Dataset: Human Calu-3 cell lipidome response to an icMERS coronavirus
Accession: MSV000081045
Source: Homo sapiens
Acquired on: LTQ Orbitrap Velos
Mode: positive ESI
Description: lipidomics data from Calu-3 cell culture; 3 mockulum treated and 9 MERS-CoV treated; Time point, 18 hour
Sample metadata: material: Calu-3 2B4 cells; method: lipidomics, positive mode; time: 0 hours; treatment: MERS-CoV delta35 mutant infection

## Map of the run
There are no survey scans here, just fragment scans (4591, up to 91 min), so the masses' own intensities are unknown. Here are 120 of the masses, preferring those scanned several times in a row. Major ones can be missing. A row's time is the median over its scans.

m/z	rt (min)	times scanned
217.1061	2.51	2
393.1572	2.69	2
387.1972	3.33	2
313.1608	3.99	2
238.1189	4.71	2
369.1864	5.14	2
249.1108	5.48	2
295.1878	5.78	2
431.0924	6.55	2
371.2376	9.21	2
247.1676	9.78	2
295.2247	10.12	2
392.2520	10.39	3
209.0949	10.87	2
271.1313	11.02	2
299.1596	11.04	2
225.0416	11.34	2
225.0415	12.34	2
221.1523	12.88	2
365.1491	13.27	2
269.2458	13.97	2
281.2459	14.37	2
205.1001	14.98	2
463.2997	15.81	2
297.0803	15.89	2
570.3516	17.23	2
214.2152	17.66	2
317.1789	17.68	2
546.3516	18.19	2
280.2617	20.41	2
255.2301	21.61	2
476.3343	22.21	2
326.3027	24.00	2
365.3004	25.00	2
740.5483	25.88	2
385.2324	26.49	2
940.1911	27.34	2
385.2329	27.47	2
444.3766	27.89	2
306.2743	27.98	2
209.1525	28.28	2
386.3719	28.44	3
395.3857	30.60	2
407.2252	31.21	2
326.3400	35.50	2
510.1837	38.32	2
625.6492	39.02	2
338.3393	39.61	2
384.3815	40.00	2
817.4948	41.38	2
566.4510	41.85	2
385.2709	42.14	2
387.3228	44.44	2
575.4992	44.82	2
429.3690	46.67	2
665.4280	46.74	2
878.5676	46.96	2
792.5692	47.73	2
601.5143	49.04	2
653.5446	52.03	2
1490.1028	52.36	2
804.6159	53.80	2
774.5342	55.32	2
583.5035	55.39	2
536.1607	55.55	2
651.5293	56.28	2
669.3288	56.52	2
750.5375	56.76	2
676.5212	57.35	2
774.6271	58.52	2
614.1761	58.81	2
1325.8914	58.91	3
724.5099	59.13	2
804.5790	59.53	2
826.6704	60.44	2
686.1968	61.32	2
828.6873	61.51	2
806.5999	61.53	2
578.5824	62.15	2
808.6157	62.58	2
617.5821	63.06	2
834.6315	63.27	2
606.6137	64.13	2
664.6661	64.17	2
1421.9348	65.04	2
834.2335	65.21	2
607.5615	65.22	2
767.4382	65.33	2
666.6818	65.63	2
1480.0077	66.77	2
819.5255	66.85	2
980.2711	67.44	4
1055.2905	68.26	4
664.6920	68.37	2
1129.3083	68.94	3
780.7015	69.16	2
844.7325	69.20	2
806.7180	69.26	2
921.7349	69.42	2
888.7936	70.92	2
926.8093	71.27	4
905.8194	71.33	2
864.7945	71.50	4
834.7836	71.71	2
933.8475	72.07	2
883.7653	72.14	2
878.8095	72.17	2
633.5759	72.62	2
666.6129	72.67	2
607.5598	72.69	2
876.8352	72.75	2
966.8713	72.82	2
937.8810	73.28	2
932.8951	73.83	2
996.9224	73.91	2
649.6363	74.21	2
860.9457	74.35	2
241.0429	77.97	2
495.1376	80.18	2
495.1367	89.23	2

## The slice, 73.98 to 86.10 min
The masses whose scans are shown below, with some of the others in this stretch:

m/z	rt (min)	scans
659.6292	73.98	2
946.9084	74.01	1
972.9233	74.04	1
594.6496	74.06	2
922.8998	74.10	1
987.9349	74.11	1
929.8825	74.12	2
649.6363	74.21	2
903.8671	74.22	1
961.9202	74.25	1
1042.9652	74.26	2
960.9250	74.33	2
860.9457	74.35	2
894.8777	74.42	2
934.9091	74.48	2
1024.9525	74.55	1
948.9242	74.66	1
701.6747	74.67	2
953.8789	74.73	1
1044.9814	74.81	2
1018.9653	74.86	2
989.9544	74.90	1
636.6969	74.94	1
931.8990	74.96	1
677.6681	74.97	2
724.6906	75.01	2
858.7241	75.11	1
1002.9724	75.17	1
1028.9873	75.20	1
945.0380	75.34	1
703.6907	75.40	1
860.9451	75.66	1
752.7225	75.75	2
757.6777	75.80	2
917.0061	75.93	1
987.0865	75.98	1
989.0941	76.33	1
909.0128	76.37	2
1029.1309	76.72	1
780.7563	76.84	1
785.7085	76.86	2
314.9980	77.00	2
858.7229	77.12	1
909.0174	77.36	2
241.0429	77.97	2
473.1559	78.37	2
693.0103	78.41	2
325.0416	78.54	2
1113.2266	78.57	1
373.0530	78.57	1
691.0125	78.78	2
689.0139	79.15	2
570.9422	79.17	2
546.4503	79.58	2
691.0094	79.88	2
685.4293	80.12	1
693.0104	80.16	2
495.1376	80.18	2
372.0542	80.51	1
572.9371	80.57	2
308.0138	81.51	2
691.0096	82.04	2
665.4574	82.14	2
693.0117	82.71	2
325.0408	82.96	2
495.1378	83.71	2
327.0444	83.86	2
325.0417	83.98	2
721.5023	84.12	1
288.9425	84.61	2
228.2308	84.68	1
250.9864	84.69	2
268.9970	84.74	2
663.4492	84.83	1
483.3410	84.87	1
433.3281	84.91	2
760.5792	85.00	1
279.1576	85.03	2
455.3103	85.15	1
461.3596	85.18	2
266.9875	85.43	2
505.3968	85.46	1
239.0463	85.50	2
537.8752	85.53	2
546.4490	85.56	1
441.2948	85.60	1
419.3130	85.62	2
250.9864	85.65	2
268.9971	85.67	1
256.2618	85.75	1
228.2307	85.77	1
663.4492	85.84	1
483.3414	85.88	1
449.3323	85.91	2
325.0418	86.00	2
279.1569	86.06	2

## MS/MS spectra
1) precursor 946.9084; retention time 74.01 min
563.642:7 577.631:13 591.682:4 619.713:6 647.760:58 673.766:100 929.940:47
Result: Tentative composition C61H120NO5+. A better scan would help confirm this.

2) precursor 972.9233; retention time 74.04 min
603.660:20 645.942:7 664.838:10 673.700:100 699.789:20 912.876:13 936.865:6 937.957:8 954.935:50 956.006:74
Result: Tentative composition C63H122NO5+. A better scan would help confirm this.

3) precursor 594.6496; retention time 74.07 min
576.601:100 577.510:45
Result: Ion formula C40H84NO+; adduct and structure open. A better scan would help confirm this.

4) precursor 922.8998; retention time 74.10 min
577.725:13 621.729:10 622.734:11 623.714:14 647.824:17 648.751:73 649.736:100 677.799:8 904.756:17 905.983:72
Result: Tentative composition C59H118NO5+. What was isolated is the M+2 isotope of that ion.

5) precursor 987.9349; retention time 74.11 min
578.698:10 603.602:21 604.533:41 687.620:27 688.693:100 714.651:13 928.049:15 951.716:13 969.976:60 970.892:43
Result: Tentative composition C63H123N2O5+. Another ion of the same compound would help confirm this.

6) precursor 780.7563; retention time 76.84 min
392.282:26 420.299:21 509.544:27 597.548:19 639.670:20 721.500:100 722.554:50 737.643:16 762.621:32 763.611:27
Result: Tentative composition C53H98NO2+. A better scan would help confirm this. Some main peaks are unassigned, so the spectrum may be mixed.

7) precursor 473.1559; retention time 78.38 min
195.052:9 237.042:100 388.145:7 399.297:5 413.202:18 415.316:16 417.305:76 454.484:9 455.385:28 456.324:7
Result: Assigned ions: 237.042 C11H10ClN2O2+, 195.052 C6H12ClN2O3+. Tentative composition C23H26ClN4O5+.

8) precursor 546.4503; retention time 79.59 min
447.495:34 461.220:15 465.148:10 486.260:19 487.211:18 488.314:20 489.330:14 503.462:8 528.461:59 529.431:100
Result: Tentative composition C34H60NO4+. A better scan would help confirm this.

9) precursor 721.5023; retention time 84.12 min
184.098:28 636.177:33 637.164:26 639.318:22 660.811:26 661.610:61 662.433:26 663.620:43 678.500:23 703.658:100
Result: Mass differences fit HNCO to 678.500, C3H9N to 662.433.

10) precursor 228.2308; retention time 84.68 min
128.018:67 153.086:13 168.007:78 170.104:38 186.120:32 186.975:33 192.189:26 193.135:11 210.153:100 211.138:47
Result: Tentative composition C14H30NO+. A better scan would help confirm this. Some main peaks are unassigned, so the spectrum may be mixed.

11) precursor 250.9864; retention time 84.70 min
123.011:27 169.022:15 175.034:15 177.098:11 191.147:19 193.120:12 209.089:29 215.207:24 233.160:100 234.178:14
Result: Reads as inorganic or metal-containing ion. A better scan would help confirm this. Confidence 0.78.

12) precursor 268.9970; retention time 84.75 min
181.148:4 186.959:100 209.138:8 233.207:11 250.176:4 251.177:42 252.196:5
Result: Likely salt cluster ion: C6H9O6Na4+. A better scan would help confirm this. Confidence 0.95.

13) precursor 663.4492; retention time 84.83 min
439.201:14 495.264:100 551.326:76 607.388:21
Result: Fragment formulas: 607.388 C38H56O4P+, 551.326 C34H48O4P+, 495.264 C30H40O4P+, 439.201 C26H32O4P+. [M+H]+ of C42H63O4P; best candidate, uncertain: Tris(2,4-di-tert-butylphenyl)phosphate, CC(C)(C)c1ccc(OP(=O)(Oc2ccc(C(C)(C)C)cc2C(C)(C)C)Oc2ccc(C(C)(C)C)cc2C(C)(C)C)c(C(C)(C)C)c1. Confidence 0.54.
Possible structures for C42H63O4P [M+H]+ (probability): Tris(2,4-di-tert-butylphenyl)phosphate, CC(C)(C)c1ccc(OP(=O)(Oc2ccc(C(C)(C)C)cc2C(C)(C)C)Oc2ccc(C(C)(C)C)cc2C(C)(C)C)c(C(C)(C)C)c1 0.54; tris(3,5-ditert-butylphenyl) phosphate, CC(C)(C)c1cc(OP(=O)(Oc2cc(C(C)(C)C)cc(C(C)(C)C)c2)Oc2cc(C(C)(C)C)cc(C(C)(C)C)c2)cc(C(C)(C)C)c1 0.04; other 0.42

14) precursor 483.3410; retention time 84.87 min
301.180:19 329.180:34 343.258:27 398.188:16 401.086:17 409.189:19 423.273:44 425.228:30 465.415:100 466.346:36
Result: Tentative composition C29H48NaO4+. Another ion of the same compound would help confirm this.

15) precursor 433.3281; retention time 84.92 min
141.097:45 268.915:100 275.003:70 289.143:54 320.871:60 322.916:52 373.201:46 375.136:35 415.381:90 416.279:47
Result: Tentative composition C27H45O4+. A better scan would help confirm this. Some main peaks are unassigned, so the spectrum may be mixed.

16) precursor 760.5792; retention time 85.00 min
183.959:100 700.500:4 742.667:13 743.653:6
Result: Tentative composition C42H83NO8P+. A better scan would help confirm this. Some main peaks are unassigned, so the spectrum may be mixed.

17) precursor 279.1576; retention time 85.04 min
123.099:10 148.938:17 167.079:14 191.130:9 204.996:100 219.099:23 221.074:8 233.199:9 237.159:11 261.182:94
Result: Ion formula C16H23O4+; adduct and structure open. A better scan would help confirm this. Some main peaks are unassigned, so the spectrum may be mixed.

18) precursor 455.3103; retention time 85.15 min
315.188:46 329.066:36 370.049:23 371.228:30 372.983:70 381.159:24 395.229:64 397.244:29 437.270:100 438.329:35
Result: Tentative composition C27H44NaO4+. Another ion of the same compound would help confirm this.

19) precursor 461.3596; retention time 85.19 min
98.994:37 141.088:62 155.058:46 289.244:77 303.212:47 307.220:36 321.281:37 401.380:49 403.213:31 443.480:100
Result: Tentative composition C29H49O4+. A better scan would help confirm this. Some main peaks are unassigned, so the spectrum may be mixed.

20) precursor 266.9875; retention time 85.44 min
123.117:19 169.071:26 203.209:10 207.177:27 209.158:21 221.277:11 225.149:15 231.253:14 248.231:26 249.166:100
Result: Reads as inorganic or metal-containing ion. A better scan would help confirm this. Confidence 0.78.

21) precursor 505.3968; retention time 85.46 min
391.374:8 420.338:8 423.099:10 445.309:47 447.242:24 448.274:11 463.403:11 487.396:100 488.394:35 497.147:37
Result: Tentative composition C30H53N2O4+.

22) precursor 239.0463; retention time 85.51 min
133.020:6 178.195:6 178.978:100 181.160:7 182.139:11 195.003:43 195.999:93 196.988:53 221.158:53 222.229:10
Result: Reads as inorganic or metal-containing ion. A better scan would help confirm this. Confidence 0.75.

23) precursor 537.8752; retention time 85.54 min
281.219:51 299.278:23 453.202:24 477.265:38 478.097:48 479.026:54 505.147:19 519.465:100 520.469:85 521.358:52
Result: Reads as inorganic or metal-containing ion. A better scan would help confirm this. Confidence 0.78.

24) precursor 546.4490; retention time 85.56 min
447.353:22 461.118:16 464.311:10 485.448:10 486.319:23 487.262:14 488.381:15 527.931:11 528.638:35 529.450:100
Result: Tentative composition C34H60NO4+. A better scan would help confirm this.

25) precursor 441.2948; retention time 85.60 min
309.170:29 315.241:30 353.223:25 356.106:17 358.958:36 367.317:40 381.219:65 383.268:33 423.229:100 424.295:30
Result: Tentative composition C26H42NaO4+. A better scan would help confirm this.

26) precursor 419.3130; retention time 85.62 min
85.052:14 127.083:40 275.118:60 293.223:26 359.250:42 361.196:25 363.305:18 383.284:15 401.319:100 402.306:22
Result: Tentative composition C26H43O4+. A better scan would help confirm this. Some main peaks are unassigned, so the spectrum may be mixed.

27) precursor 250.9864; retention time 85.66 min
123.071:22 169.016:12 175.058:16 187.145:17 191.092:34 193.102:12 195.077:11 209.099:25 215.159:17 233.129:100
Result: Reads as inorganic or metal-containing ion. A better scan would help confirm this. Confidence 0.78.

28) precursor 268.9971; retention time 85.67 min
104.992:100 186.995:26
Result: Likely salt cluster ion: C6H9O6Na4+. Confidence 0.97.

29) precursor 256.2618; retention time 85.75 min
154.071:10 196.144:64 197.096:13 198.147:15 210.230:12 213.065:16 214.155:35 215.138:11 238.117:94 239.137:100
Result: Tentative composition C16H34NO+. Some main peaks are unassigned, so the spectrum may be mixed.

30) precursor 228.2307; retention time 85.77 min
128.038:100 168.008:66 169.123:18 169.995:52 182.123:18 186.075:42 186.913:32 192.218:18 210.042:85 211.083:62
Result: Tentative composition C14H30NO+. Some main peaks are unassigned, so the spectrum may be mixed.

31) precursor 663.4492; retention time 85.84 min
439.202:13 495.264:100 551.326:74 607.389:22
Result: [M+H]+ of C42H63O4P; best candidate, uncertain: Tris(2,4-di-tert-butylphenyl)phosphate, CC(C)(C)c1ccc(OP(=O)(Oc2ccc(C(C)(C)C)cc2C(C)(C)C)Oc2ccc(C(C)(C)C)cc2C(C)(C)C)c(C(C)(C)C)c1. Confidence 0.54.
Possible structures for C42H63O4P [M+H]+ (probability): Tris(2,4-di-tert-butylphenyl)phosphate, CC(C)(C)c1ccc(OP(=O)(Oc2ccc(C(C)(C)C)cc2C(C)(C)C)Oc2ccc(C(C)(C)C)cc2C(C)(C)C)c(C(C)(C)C)c1 0.54; tris(3,5-ditert-butylphenyl) phosphate, CC(C)(C)c1cc(OP(=O)(Oc2cc(C(C)(C)C)cc(C(C)(C)C)c2)Oc2cc(C(C)(C)C)cc(C(C)(C)C)c2)cc(C(C)(C)C)c1 0.04; other 0.42

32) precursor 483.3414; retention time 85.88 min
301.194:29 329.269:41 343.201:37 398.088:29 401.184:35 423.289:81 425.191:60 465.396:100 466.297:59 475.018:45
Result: Tentative composition C29H48NaO4+. Another ion of the same compound would help confirm this.

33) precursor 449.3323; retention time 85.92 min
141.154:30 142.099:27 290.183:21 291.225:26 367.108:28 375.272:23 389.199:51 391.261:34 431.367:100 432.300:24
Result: Tentative composition C26H45N2O4+. A better scan would help confirm this. Some main peaks are unassigned, so the spectrum may be mixed.

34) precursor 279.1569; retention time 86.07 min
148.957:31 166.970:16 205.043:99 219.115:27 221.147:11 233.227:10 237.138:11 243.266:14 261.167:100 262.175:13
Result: Ion formula C16H23O4+; adduct and structure open. A better scan would help confirm this. Some main peaks are unassigned, so the spectrum may be mixed.

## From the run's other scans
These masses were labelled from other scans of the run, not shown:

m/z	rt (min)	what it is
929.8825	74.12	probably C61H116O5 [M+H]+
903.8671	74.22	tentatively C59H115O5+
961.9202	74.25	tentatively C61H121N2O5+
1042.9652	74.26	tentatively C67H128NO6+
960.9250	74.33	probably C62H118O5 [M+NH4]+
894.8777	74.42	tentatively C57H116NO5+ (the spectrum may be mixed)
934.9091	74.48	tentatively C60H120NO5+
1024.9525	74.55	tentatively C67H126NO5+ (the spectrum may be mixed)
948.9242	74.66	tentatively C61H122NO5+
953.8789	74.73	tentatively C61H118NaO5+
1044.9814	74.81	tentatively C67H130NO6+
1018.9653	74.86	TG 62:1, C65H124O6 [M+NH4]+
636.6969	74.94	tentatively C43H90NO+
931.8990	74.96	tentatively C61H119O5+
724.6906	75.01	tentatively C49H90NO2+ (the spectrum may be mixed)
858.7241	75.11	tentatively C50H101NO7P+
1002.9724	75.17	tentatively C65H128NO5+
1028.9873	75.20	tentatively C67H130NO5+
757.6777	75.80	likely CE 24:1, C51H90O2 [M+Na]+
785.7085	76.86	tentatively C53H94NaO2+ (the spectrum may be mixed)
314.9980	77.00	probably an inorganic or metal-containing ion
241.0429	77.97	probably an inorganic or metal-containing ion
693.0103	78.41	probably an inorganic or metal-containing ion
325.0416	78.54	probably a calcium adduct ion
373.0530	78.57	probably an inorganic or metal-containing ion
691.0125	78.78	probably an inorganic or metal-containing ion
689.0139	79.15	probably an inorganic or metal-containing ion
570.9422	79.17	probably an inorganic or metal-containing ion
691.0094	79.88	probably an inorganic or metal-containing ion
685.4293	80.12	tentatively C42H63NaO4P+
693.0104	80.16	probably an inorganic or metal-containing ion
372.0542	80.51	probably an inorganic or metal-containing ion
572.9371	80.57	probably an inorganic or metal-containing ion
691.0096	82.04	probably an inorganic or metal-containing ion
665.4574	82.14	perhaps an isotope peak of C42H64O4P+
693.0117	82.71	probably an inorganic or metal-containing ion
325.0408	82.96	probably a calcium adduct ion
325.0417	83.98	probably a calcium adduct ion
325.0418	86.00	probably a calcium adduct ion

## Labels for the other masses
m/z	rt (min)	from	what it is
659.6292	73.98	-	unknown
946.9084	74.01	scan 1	tentatively C61H120NO5+
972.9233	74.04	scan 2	tentatively C63H122NO5+
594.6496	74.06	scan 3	probably C40H84NO+
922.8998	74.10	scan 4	perhaps an isotope peak of C59H118NO5+
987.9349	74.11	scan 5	tentatively C63H123N2O5+
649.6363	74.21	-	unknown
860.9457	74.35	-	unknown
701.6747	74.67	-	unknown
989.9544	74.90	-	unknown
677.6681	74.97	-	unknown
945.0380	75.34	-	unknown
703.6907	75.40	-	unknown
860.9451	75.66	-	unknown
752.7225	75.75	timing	probably [M+NH4]+ of the molecule that gives 757.6777 (likely CE 24:1)
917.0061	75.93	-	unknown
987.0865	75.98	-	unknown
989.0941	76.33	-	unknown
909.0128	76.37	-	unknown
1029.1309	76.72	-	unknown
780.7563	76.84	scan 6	tentatively C53H98NO2+ (the spectrum may be mixed)
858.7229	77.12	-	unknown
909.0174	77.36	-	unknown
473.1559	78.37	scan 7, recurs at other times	tentatively C23H26ClN4O5+ (perhaps background, or a peak's tail)
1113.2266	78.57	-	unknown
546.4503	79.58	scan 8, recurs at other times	tentatively C34H60NO4+ (perhaps background, or a peak's tail)
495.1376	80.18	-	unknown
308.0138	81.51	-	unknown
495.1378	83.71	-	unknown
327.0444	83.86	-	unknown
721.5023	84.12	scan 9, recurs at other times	unknown (perhaps background, or a peak's tail)
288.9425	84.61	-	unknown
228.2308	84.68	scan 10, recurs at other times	tentatively C14H30NO+ (the spectrum may be mixed) (perhaps background, or a peak's tail)
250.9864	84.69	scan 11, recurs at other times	probably an inorganic or metal-containing ion (perhaps background, or a peak's tail)
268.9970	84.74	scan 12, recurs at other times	probably a salt cluster ion (perhaps background, or a peak's tail)
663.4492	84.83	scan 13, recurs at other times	tentatively Tris(2,4-di-tert-butylphenyl)phosphate, C42H63O4P [M+H]+, usually a lab contaminant (perhaps background, or a peak's tail)
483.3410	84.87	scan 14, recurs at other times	tentatively C29H48NaO4+ (perhaps background, or a peak's tail)
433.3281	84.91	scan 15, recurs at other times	tentatively C27H45O4+ (the spectrum may be mixed) (perhaps background, or a peak's tail)
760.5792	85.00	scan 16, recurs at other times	tentatively C42H83NO8P+ (the spectrum may be mixed) (perhaps background, or a peak's tail)
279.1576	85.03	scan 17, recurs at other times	probably C16H23O4+ (the spectrum may be mixed) (perhaps background, or a peak's tail)
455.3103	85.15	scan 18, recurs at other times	tentatively C27H44NaO4+ (perhaps background, or a peak's tail)
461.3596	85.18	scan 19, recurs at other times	tentatively C29H49O4+ (the spectrum may be mixed) (perhaps background, or a peak's tail)
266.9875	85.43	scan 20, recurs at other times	probably an inorganic or metal-containing ion (perhaps background, or a peak's tail)
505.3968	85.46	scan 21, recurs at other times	tentatively C30H53N2O4+ (perhaps background, or a peak's tail)
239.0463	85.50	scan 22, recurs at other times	probably an inorganic or metal-containing ion (perhaps background, or a peak's tail)
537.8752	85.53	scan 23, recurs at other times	probably an inorganic or metal-containing ion (perhaps background, or a peak's tail)
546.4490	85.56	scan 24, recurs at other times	tentatively C34H60NO4+ (perhaps background, or a peak's tail)
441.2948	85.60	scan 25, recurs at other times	tentatively C26H42NaO4+ (perhaps background, or a peak's tail)
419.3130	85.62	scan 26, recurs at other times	tentatively C26H43O4+ (the spectrum may be mixed) (perhaps background, or a peak's tail)
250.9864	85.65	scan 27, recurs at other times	probably an inorganic or metal-containing ion (perhaps background, or a peak's tail)
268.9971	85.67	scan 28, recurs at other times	probably a salt cluster ion (perhaps background, or a peak's tail)
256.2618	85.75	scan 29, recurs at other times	tentatively C16H34NO+ (the spectrum may be mixed) (perhaps background, or a peak's tail)
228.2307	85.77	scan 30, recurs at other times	tentatively C14H30NO+ (the spectrum may be mixed) (perhaps background, or a peak's tail)
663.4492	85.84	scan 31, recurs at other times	tentatively Tris(2,4-di-tert-butylphenyl)phosphate, C42H63O4P [M+H]+, usually a lab contaminant (perhaps background, or a peak's tail)
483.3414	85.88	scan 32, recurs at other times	tentatively C29H48NaO4+ (perhaps background, or a peak's tail)
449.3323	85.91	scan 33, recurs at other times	tentatively C26H45N2O4+ (the spectrum may be mixed) (perhaps background, or a peak's tail)
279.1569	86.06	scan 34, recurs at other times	probably C16H23O4+ (the spectrum may be mixed) (perhaps background, or a peak's tail)

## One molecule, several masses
- At 75.80 min, 2 masses probably come from one molecule, likely CE 24:1 (C51H90O2): 757.6777 [M+Na]+ and 752.7225 [M+NH4]+.